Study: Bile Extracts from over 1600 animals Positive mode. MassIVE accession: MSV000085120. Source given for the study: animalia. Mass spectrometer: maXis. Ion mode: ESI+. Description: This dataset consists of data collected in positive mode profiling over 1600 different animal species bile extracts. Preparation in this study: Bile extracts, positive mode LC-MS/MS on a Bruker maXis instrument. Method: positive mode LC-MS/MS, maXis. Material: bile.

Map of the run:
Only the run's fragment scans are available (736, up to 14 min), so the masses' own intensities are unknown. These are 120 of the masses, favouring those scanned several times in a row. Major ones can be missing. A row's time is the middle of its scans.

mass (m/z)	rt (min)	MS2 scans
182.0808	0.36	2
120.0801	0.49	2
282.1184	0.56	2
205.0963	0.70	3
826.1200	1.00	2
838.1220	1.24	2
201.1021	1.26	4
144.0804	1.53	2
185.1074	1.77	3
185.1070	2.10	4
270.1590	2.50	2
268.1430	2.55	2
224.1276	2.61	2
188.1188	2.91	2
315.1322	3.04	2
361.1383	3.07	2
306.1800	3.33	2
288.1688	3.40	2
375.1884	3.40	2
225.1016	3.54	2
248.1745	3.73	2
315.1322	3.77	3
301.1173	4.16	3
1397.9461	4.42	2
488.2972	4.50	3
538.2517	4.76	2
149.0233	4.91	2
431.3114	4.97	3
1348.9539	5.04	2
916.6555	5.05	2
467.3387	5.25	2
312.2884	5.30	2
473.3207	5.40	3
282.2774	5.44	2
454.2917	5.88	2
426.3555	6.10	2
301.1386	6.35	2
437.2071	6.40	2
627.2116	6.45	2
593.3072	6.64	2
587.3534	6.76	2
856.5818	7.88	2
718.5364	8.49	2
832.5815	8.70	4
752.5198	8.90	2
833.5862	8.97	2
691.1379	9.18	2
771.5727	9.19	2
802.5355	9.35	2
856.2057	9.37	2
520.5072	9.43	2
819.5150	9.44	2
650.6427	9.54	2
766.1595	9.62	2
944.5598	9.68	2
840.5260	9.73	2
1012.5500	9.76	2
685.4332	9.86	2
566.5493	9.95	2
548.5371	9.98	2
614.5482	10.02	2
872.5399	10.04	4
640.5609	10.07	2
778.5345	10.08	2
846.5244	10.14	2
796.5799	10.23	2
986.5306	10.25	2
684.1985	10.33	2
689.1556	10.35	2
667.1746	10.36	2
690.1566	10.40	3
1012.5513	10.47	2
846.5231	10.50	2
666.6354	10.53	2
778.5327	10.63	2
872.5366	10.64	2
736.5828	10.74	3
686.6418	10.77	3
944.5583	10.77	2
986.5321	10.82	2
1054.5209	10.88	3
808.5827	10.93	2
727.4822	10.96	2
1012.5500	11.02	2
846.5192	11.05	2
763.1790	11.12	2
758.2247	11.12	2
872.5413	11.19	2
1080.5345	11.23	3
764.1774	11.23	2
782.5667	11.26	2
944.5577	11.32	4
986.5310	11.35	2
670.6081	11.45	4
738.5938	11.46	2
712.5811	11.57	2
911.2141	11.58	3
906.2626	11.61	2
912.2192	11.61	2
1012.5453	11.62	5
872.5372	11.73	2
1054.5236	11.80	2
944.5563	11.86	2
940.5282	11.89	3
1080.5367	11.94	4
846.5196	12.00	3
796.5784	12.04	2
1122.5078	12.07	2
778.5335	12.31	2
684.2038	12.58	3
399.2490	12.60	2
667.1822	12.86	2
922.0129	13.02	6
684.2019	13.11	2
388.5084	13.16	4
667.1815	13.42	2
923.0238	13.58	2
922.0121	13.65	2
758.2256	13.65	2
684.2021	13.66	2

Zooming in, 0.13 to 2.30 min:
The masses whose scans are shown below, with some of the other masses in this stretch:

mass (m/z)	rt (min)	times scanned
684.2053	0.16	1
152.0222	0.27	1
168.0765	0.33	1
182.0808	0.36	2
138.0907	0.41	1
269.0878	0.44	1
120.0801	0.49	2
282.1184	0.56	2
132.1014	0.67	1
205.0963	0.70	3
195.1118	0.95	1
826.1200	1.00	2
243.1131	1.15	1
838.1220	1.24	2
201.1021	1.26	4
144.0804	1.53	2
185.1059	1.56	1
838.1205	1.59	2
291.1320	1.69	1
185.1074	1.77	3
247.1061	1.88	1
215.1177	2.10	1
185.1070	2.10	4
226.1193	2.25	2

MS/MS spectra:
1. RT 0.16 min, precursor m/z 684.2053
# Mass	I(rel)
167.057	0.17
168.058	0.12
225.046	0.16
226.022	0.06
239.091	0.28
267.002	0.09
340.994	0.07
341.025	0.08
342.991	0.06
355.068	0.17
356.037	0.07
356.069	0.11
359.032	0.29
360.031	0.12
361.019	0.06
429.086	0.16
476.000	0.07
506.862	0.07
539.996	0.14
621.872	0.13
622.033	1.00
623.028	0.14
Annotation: Likely siloxane background ion. This scan alone may not settle the call. (p = 0.93)

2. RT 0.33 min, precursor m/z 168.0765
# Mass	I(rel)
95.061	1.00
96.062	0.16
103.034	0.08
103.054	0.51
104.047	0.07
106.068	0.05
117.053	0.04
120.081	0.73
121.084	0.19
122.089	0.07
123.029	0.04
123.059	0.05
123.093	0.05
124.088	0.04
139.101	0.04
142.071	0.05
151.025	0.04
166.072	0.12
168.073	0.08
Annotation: Best structure, with high confidence: Spinacine, O=C(O)C1Cc2[nH]cnc2CN1 (C7H9N3O2, [M+H]+). Some main peaks are unassigned, so the spectrum may be mixed.

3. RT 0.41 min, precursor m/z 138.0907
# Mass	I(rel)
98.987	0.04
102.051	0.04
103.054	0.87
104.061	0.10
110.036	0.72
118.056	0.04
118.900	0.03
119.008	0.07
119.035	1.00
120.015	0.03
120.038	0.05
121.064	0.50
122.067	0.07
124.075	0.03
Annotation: Composition C8H12NO+; not identified further.

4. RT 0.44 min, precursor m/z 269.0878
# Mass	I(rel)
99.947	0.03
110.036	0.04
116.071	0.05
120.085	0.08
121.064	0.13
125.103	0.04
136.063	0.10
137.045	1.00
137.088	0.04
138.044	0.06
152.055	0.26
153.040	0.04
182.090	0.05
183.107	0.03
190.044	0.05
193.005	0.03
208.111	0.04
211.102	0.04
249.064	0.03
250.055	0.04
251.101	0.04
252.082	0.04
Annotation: Ion C10H13N4O5+, likely [M+H]+ of C10H12N4O5; structure open. (p = 0.90).
Ranked candidates for C10H12N4O5 [M+H]+: Allopurinol riboside, OCC1OC(n2ncc3c(O)ncnc32)C(O)C1O, p=0.38; Inosine, O=c1nc[nH]c2c1ncn2C1OC(CO)C(O)C1O, p=0.04; none of these, p=0.58
Assigned peaks: m/z 190.044 C5H8N3O5+ (loss of C5H5N); m/z 152.055 C4H10NO5+; m/z 121.064 C8H9O+; m/z 116.071 C5H10NO2+

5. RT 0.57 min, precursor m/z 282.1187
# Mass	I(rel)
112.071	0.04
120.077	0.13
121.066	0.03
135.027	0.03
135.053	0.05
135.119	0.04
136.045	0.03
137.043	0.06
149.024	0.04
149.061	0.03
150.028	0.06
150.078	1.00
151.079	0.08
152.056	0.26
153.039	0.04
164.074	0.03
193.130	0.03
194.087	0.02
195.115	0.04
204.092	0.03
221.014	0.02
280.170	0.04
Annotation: Tentative composition C11H16N5O4+. (p = 0.66).
Assigned peaks: m/z 153.039 C5H5N4O2+; m/z 152.056 C5H6N5O+; m/z 150.078 C6H8N5+; m/z 150.028 C6H4N3O2+; m/z 120.077 C3H10N3O2+

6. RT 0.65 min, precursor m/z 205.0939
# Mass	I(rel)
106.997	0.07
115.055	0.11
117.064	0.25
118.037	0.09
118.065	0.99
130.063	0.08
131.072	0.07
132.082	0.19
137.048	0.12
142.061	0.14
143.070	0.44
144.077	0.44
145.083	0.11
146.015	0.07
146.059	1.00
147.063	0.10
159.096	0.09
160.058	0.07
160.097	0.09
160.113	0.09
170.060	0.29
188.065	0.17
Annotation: By mass alone: 160.113 C11H14N+. No confident formula. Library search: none.

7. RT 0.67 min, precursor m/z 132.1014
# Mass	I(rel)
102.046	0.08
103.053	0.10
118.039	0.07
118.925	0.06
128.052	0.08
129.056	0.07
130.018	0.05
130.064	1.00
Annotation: Tentative composition C6H14NO2+. This scan alone may not settle the call. Some main peaks are unassigned, so the spectrum may be mixed.

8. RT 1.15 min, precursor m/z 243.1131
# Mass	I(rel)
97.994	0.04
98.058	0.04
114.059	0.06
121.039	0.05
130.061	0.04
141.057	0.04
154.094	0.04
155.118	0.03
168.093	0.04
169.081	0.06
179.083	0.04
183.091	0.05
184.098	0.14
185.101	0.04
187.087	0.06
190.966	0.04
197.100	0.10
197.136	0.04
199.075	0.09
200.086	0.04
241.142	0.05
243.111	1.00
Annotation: Tentative composition C14H15N2O2+. This scan alone may not settle the call.

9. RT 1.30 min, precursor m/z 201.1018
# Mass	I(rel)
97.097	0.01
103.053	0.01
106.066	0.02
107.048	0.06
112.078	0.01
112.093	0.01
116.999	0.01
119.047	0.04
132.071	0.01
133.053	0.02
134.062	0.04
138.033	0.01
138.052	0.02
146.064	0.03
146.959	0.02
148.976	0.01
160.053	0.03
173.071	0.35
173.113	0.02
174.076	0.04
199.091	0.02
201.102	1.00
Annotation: Neutral losses: C2H4 to 173.071. Formula candidates: C12H13N2O+ 0.73. Top candidate: [M+H]+ of C12H12N2O. If C12H13N2O+: assigned product ions: 173.071 C10H9N2O+, 107.048 C7H7O+, 106.066 C7H8N+. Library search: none.

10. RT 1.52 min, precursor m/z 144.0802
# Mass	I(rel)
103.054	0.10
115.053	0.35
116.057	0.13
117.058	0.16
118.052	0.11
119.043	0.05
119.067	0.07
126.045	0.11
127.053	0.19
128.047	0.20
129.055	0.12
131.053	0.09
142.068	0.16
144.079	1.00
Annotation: Composition C10H10N+; not identified further.

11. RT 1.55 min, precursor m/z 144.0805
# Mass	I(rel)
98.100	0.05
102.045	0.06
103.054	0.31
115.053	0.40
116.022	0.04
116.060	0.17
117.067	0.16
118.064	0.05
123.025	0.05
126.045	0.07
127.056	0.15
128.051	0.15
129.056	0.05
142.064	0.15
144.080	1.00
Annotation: Composition C10H10N+; not identified further.

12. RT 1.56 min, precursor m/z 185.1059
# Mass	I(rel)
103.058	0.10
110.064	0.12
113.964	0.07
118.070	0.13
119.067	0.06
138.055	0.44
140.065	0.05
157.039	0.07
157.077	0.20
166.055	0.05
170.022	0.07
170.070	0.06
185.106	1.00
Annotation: Composition C12H13N2+; not identified further. This scan alone may not settle the call.

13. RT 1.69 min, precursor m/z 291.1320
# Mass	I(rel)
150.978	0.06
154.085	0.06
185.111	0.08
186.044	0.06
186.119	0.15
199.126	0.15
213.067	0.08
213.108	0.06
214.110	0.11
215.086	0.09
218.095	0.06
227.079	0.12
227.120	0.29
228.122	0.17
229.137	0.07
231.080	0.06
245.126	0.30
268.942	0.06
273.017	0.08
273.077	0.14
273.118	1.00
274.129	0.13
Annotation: Composition C15H19N2O4+; not identified further. This scan alone may not settle the call.

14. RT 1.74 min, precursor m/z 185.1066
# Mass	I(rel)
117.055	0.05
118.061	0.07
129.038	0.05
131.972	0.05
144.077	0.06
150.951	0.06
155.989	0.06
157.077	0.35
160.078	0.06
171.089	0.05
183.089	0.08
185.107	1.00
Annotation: Composition C12H13N2+; not identified further. This scan alone may not settle the call.

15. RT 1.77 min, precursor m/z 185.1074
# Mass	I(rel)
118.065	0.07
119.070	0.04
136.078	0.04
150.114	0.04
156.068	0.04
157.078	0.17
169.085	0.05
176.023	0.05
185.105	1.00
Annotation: Tentative composition C12H13N2+.

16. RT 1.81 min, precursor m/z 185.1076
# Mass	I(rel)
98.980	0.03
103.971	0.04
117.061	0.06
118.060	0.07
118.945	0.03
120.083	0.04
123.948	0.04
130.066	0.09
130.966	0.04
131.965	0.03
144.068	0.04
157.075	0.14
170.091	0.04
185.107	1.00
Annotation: Ion C12H13N2+, likely [M+H]+ of C12H12N2; structure open.

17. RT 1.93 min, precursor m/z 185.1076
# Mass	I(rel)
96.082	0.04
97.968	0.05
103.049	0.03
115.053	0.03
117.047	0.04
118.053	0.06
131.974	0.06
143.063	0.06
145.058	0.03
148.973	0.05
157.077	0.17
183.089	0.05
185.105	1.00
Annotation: Composition C12H13N2+; not identified further. This scan alone may not settle the call.

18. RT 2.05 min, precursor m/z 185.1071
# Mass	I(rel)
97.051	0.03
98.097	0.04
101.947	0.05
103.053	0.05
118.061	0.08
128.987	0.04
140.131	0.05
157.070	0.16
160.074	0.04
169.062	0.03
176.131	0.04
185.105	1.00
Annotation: Tentative composition C12H13N2+. This scan alone may not settle the call.

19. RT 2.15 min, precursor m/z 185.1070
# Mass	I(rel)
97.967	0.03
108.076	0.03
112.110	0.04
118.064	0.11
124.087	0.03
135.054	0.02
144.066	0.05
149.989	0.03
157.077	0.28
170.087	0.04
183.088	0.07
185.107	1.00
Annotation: Tentative composition C12H13N2+. This scan alone may not settle the call.

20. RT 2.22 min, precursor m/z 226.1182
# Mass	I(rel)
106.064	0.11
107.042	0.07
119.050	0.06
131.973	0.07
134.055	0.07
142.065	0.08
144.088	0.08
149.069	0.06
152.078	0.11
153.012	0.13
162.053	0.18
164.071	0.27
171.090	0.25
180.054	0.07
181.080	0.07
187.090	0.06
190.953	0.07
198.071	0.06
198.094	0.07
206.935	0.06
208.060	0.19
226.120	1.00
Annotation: No confident formula. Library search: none.

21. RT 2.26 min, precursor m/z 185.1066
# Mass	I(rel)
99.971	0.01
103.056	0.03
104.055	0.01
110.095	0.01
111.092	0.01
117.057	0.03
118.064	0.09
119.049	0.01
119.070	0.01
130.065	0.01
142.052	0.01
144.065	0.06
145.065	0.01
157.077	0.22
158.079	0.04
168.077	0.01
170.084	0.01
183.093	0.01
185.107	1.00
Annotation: Ion C12H13N2+, likely [M+H]+ of C12H12N2; structure open. (p = 0.94).
Ranked candidates: 2-phenyl-1,5,6,7-tetrahydropyrrolo[1,2-a]imidazol-4-ium, c1ccc(-c2c[n+]3c([nH]2)CCC3)cc1 as [M+H]+, p=0.12; 5-phenyl-2-prop-2-enyl-1H-imidazole, C=CCc1ncc(-c2ccccc2)[nH]1 as [M+H]+, p=0.04; none of these, p=0.84
Assigned peaks: m/z 185.107 precursor; m/z 157.077 C10H9N2+ (loss of C2H4); m/z 118.064 C8H8N+ (loss of C4H5N)

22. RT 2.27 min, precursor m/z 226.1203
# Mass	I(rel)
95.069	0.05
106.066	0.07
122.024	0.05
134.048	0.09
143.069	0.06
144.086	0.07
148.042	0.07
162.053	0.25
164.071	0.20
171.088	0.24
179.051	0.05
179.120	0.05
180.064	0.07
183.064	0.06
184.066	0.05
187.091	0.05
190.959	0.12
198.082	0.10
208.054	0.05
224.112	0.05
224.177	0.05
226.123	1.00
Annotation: Tentative composition C15H16NO+. This scan alone may not settle the call.

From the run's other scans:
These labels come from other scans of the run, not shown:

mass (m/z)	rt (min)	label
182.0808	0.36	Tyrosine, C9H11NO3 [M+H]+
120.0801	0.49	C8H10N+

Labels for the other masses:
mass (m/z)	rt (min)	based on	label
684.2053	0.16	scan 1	probably a siloxane background ion
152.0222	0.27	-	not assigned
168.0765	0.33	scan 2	likely Spinacine, C7H9N3O2 [M+H]+ (the spectrum may be mixed)
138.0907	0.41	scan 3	probably C8H12NO+
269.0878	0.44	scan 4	probably C10H12N4O5 [M+H]+
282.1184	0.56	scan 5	tentatively C11H16N5O4+
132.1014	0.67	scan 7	tentatively C6H14NO2+ (the spectrum may be mixed)
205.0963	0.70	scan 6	not assigned
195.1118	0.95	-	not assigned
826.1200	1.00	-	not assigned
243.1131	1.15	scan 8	tentatively C14H15N2O2+
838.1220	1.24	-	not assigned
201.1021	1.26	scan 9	not assigned
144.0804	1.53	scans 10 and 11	probably C10H10N+
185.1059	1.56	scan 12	probably C12H13N2+
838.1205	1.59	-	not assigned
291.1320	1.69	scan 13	probably C15H19N2O4+
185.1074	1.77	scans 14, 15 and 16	probably C12H12N2 [M+H]+
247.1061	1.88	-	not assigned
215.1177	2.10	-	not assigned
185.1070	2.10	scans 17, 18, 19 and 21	probably C12H12N2 [M+H]+
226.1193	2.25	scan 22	tentatively C15H16NO+